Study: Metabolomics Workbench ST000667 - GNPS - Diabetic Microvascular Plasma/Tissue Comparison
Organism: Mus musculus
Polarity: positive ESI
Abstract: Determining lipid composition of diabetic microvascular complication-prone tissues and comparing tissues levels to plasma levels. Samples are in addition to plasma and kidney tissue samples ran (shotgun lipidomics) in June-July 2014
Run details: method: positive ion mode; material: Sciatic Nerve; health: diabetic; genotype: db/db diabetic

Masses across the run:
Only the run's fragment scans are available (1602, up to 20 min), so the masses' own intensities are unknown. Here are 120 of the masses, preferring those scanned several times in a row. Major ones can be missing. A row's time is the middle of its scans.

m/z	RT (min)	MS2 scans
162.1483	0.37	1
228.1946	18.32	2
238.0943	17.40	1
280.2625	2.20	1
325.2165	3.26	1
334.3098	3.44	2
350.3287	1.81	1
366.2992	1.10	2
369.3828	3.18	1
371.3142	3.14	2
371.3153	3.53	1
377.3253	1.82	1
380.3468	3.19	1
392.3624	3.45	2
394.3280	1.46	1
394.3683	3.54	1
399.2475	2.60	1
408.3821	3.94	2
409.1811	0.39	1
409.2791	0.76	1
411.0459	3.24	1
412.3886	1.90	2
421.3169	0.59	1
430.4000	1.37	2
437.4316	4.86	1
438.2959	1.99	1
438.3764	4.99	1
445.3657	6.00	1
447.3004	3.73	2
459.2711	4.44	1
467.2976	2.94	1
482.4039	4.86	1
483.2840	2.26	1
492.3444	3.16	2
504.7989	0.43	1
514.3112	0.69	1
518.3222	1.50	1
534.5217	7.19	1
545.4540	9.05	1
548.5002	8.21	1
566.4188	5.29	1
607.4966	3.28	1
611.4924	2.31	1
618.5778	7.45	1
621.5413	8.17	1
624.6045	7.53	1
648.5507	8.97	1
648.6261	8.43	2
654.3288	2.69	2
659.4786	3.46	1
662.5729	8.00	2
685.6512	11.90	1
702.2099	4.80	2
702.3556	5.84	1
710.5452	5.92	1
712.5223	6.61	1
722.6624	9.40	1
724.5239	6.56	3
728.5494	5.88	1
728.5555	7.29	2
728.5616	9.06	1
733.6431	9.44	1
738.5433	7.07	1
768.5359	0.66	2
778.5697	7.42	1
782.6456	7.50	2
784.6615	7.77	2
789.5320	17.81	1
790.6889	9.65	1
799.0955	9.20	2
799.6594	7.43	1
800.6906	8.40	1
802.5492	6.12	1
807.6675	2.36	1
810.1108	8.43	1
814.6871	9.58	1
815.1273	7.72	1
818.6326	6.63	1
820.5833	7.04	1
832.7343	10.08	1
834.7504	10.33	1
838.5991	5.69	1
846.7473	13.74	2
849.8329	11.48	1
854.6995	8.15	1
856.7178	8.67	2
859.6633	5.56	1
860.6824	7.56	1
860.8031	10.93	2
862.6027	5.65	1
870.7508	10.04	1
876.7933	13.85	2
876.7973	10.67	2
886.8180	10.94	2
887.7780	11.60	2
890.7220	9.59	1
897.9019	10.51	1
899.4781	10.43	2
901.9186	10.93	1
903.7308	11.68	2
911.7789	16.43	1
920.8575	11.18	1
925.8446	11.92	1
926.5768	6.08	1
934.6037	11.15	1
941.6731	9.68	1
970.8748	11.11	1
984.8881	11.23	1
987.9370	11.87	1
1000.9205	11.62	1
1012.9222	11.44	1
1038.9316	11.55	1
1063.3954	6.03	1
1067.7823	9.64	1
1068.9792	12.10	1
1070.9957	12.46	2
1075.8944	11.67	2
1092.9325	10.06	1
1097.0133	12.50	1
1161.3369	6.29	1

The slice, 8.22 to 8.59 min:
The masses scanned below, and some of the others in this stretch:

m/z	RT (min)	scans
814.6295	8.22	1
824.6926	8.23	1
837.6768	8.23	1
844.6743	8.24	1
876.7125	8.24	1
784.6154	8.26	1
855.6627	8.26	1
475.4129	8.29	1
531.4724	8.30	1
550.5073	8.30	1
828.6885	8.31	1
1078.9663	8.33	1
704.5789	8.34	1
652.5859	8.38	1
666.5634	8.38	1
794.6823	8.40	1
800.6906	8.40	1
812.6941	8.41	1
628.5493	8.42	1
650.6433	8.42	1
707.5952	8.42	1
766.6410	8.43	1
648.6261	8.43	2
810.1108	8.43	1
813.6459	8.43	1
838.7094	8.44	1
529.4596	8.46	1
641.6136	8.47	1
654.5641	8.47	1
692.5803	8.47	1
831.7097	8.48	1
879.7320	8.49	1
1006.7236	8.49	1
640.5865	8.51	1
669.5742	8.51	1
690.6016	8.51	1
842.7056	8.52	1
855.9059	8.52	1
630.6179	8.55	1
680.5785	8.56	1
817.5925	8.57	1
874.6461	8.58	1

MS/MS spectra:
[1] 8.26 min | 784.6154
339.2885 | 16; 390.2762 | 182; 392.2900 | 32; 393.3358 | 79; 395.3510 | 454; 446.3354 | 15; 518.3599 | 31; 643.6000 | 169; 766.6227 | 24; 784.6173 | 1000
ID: Likely formula C45H86NO7P ([M+H]+, ion C45H87NO7P+).
Peak assignments:
- 784.6173: C45H87NO7P+ precursor
- 643.6000: C43H79O3+ loss of C2H8NO4P
- 518.3599: C27H53NO6P+
- 395.3510: C25H47O3+
- 393.3358: C25H45O3+
- 390.2762: C20H41NO4P+

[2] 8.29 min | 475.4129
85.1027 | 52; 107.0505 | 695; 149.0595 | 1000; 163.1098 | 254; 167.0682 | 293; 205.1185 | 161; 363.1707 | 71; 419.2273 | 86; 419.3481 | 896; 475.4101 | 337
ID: Ion formula probably C31H55O3+. This ion alone may not settle the call.

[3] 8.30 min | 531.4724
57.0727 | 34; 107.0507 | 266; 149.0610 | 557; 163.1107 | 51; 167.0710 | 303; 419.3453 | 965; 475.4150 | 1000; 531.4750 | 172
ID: Likely Irganox 1076, CCCCCCCCCCCCCCCCCCOC(=O)CCc1cc(C(C)(C)C)c(O)c(C(C)(C)C)c1 or a close isomer (C35H62O3, [M+H]+).
Peak assignments:
- 531.4750: C35H63O3+ precursor
- 475.4150: C31H55O3+ loss of C4H8
- 167.0710: C9H11O3+
- 149.0610: C9H9O2+

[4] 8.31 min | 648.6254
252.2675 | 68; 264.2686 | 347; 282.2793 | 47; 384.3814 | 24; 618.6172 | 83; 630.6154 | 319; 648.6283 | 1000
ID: Fragments are those of a ceramide. Mass fits Cer 18:1;O2/24:1, C42H81NO3, as [M+H]+. Double-bond positions are not determined.
Peak assignments:
- 648.6283: C42H82NO3+ precursor
- 630.6154: C42H80NO2+ loss of H2O
- 618.6172: C41H80NO2+ loss of CH2O
- 384.3814: C24H50NO2+
- 282.2793: C18H36NO+
- 264.2686: C18H34N+
- 252.2675: C17H34N+

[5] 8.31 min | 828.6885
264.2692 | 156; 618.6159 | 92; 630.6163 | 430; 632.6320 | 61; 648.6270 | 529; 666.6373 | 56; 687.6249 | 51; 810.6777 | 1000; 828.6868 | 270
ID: Likely formula C48H93NO9 ([M+H]+, ion C48H94NO9+). Likely class: Sphingolipids.
Peak assignments:
- 828.6868: C48H94NO9+ precursor
- 810.6777: C48H92NO8+ loss of H2O
- 687.6249: C45H83O4+
- 666.6373: C42H84NO4+ loss of C6H10O5
- 648.6270: C42H82NO3+ loss of C6H12O6
- 632.6320: C42H82NO2+ loss of C6H12O7
- 630.6163: C42H80NO2+ loss of C6H14O7
- 618.6159: C41H80NO2+
- 264.2692: C18H34N+

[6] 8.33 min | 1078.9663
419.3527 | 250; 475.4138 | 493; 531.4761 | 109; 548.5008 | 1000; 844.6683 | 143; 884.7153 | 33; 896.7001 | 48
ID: Comes out with scan 3, and the two masses fit one molecule, C35H62O3, as [M+H]+ there and [2M+NH4]+ here. The ion is then C70H128NO6+.

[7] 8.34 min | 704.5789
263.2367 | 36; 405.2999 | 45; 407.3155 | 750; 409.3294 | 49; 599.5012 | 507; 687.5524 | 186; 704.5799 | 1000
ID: Likely formula C43H74O6 ([M+NH4]+, ion C43H78NO6+).
Peak assignments:
- 704.5799: C43H78NO6+ precursor
- 687.5524: C43H75O6+ loss of NH3
- 599.5012: C39H67O4+ loss of C4H11NO2
- 409.3294: C25H45O4+
- 407.3155: C25H43O4+
- 405.2999: C25H41O4+
- 263.2367: C18H31O+

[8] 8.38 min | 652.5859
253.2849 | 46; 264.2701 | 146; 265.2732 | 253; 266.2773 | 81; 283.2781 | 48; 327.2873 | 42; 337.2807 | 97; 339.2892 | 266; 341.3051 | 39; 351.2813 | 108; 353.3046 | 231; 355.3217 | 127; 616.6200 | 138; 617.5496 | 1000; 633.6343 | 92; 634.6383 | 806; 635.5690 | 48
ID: Fragments are those of a diacylglycerol. Mass fits DG 37:2, C40H74O5, as [M+NH4]+. Sum composition; the individual chains are not resolved.
Peak assignments:
- 617.5496: C40H73O4+ loss of H2O + NH3
- 355.3217: C22H43O3+
- 353.3046: C22H41O3+
- 339.2892: C21H39O3+
- 264.2701: C18H34N+

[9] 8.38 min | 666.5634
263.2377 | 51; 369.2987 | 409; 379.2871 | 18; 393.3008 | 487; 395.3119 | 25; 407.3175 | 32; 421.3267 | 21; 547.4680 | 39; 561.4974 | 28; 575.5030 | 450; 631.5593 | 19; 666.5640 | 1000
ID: Likely formula C40H72O6 ([M+NH4]+, ion C40H76NO6+).
Peak assignments:
- 666.5640: C40H76NO6+ precursor
- 575.5030: C37H67O4+ loss of C3H9NO2
- 407.3175: C25H43O4+
- 393.3008: C24H41O4+
- 369.2987: C22H41O4+
- 263.2377: C18H31O+

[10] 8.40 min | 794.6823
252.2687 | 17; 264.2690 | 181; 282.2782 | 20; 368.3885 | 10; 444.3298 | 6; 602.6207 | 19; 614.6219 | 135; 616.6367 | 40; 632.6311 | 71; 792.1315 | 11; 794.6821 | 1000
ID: Likely formula C48H93NO8 ([M+H-H2O]+, ion C48H92NO7+). Likely class: Sphingolipids.
Peak assignments:
- 794.6821: C48H92NO7+ precursor
- 632.6311: C42H82NO2+ loss of C6H10O5
- 616.6367: C42H82NO+ loss of C6H10O6
- 614.6219: C42H80NO+ loss of C6H12O6
- 602.6207: C41H80NO+ loss of C7H12O6
- 368.3885: C24H50NO+
- 282.2782: C18H36NO+
- 264.2690: C18H34N+
- 252.2687: C17H34N+

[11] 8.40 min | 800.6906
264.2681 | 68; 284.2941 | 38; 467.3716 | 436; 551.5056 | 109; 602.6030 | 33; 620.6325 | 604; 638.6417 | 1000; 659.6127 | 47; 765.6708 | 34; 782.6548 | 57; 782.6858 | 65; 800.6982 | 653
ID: Tentatively the lipid HexCer 41:0;O2 (C47H93NO8, [M+H]+).
Peak assignments:
- 800.6982: C47H94NO8+ precursor
- 782.6858: C47H92NO7+ loss of H2O
- 638.6417: C41H84NO3+ loss of C6H10O5
- 620.6325: C41H82NO2+ loss of C6H12O6
- 551.5056: C35H67O4+
- 264.2681: C18H34N+

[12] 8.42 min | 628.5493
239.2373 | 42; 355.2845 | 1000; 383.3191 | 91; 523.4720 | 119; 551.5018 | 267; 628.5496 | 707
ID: Likely formula C37H70O6 ([M+NH4]+, ion C37H74NO6+).
Peak assignments:
- 628.5496: C37H74NO6+ precursor
- 551.5018: C35H67O4+ loss of C2H7NO2
- 523.4720: C33H63O4+ loss of C4H11NO2
- 355.2845: C21H39O4+
- 239.2373: C16H31O+

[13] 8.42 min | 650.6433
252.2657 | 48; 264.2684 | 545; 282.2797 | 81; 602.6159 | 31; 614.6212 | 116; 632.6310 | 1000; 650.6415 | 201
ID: The fragments point to ceramide: Cer 18:1;O2/24:0, C42H83NO3, [M+H]+.
Peak assignments:
- 650.6415: C42H84NO3+ precursor
- 632.6310: C42H82NO2+ loss of H2O
- 614.6212: C42H80NO+ loss of 2 H2O
- 282.2797: C18H36NO+
- 264.2684: C18H34N+

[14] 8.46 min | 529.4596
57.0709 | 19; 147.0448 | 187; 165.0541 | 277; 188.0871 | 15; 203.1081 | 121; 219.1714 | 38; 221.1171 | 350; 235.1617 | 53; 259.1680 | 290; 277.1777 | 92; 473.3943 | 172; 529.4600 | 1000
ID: Tentatively CCCCCCCCCCCCCCCCCCOC(=O)C=Cc1cc(C(C)(C)C)c(O)c(C(C)(C)C)c1 or a related isomer (C35H60O3, [M+H]+).
Peak assignments:
- 529.4600: C35H61O3+ precursor
- 259.1680: C17H23O2+
- 221.1171: C13H17O3+
- 203.1081: C13H15O2+
- 165.0541: C9H9O3+
- 147.0448: C9H7O2+
- 57.0709: C4H9+

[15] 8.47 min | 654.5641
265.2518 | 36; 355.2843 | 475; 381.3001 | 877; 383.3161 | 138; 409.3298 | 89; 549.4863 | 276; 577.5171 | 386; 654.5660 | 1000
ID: Likely formula C39H72O6 ([M+NH4]+, ion C39H76NO6+).
Peak assignments:
- 654.5660: C39H76NO6+ precursor
- 577.5171: C37H69O4+ loss of C2H7NO2
- 549.4863: C35H65O4+ loss of C4H11NO2
- 409.3298: C25H45O4+
- 383.3161: C23H43O4+
- 381.3001: C23H41O4+
- 355.2843: C21H39O4+
- 265.2518: C18H33O+

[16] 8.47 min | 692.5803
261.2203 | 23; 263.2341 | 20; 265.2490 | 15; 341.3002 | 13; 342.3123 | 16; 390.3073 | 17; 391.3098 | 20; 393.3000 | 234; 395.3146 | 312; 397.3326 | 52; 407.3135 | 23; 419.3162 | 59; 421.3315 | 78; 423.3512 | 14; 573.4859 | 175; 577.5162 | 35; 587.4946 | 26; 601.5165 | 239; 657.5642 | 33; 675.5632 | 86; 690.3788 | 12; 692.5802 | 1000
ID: Ion formula probably C42H78NO6+.
Peak assignments:
- 692.5802: C42H78NO6+ precursor
- 601.5165: C39H69O4+ loss of C3H9NO2
- 577.5162: C37H69O4+ loss of C5H9NO2
- 573.4859: C37H65O4+ loss of C5H13NO2
- 421.3315: C26H45O4+
- 419.3162: C26H43O4+
- 407.3135: C25H43O4+
- 397.3326: C24H45O4+
- 395.3146: C24H43O4+
- 393.3000: C24H41O4+
- 261.2203: C18H29O+

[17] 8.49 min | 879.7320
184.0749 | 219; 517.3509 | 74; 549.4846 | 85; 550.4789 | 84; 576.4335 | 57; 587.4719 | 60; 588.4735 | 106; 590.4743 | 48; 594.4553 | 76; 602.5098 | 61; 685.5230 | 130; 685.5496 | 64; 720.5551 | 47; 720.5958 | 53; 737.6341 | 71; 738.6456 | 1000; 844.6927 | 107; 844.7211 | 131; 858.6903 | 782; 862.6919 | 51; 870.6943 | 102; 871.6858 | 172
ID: Ion formula probably C52H99N2O8+. This ion alone may not settle the call.

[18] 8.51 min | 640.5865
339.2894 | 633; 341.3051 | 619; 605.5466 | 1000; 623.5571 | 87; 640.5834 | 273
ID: [M+NH4]+ of DG 18:0_18:1, C39H74O5 (rule-based lipid annotation).
Peak assignments:
- 640.5834: C39H78NO5+ precursor
- 341.3051: C21H41O3+
- 339.2894: C21H39O3+

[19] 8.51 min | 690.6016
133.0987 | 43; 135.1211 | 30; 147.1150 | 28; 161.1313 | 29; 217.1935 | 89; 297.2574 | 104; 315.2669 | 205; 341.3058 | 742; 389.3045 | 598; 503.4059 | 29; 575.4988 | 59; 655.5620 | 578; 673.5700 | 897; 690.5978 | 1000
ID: diacylglycerol; DG 18:0_22:4; C43H76O5; [M+NH4]+.
Peak assignments:
- 690.5978: C43H80NO5+ precursor
- 389.3045: C25H41O3+
- 341.3058: C21H41O3+
- 315.2669: C22H35O+
- 297.2574: C22H33+

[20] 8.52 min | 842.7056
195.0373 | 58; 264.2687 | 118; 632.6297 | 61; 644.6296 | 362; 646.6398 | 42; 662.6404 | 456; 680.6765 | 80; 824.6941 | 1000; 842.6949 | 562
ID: Likely formula C49H95NO9 ([M+H]+, ion C49H96NO9+).
Peak assignments:
- 824.6941: C49H94NO8+ loss of H2O
- 662.6404: C47H82O+•
- 644.6296: C47H80+•
- 264.2687: C18H34N+

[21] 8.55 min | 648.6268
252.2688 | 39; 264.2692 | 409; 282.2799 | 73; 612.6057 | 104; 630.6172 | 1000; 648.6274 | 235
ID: Cer 18:1;O2/24:1, C42H81NO3, [M+H]+; ceramide by its class-specific fragments.
Peak assignments:
- 648.6274: C42H82NO3+ precursor
- 630.6172: C42H80NO2+ loss of H2O
- 612.6057: C42H78NO+ loss of 2 H2O
- 282.2799: C18H36NO+
- 264.2692: C18H34N+

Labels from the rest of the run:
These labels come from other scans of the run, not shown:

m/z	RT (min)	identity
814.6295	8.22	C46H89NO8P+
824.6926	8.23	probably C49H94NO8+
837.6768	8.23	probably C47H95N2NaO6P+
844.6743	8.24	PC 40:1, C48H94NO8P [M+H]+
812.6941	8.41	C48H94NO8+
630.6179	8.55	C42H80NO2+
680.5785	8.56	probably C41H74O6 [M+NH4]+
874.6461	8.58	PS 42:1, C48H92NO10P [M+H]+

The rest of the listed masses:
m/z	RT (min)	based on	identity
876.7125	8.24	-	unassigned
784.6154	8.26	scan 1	probably C45H86NO7P [M+H]+
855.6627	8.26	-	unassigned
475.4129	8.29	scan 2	tentatively C31H55O3+
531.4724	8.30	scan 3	likely Irganox 1076 or an isomer, C35H62O3 [M+H]+, usually a lab contaminant
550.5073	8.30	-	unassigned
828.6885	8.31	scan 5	probably C48H93NO9 [M+H]+
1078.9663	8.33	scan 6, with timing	probably [2M+NH4]+ of the molecule that gives 531.4724 (likely Irganox 1076 or an isomer), usually a lab contaminant
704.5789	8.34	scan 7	probably C43H74O6 [M+NH4]+
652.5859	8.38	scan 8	DG 37:2, C40H74O5 [M+NH4]+
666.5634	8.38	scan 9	probably C40H72O6 [M+NH4]+
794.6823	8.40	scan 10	probably C48H93NO8 [M+H-H2O]+
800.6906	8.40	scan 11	tentatively HexCer 41:0;O2, C47H93NO8 [M+H]+
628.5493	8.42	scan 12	probably C37H70O6 [M+NH4]+
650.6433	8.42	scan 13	Cer 18:1;O2/24:0, C42H83NO3 [M+H]+
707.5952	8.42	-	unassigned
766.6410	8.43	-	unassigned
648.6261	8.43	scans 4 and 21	Cer 18:1;O2/24:1, C42H81NO3 [M+H]+
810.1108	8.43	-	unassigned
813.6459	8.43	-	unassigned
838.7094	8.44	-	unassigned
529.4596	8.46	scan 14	tentatively CCCCCCCCCCCCCCCCCCOC(=O)C=Cc1cc(C(C)(C)C)c(O)c(C(C)(C)C)c1 or an isomer, C35H60O3 [M+H]+, usually a lab contaminant
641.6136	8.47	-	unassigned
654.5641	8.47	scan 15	probably C39H72O6 [M+NH4]+
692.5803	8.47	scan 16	tentatively C42H78NO6+
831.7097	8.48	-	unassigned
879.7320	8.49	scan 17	tentatively C52H99N2O8+
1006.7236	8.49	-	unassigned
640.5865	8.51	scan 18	DG 18:0_18:1, C39H74O5 [M+NH4]+
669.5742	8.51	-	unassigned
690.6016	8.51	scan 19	DG 18:0_22:4, C43H76O5 [M+NH4]+
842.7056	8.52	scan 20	probably C49H95NO9 [M+H]+
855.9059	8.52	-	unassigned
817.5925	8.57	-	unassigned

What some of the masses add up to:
- At 8.30 min, 2 masses probably come from one molecule, likely Irganox 1076 or an isomer (C35H62O3), usually a lab contaminant: 531.4724 [M+H]+ and 1078.9663 [2M+NH4]+.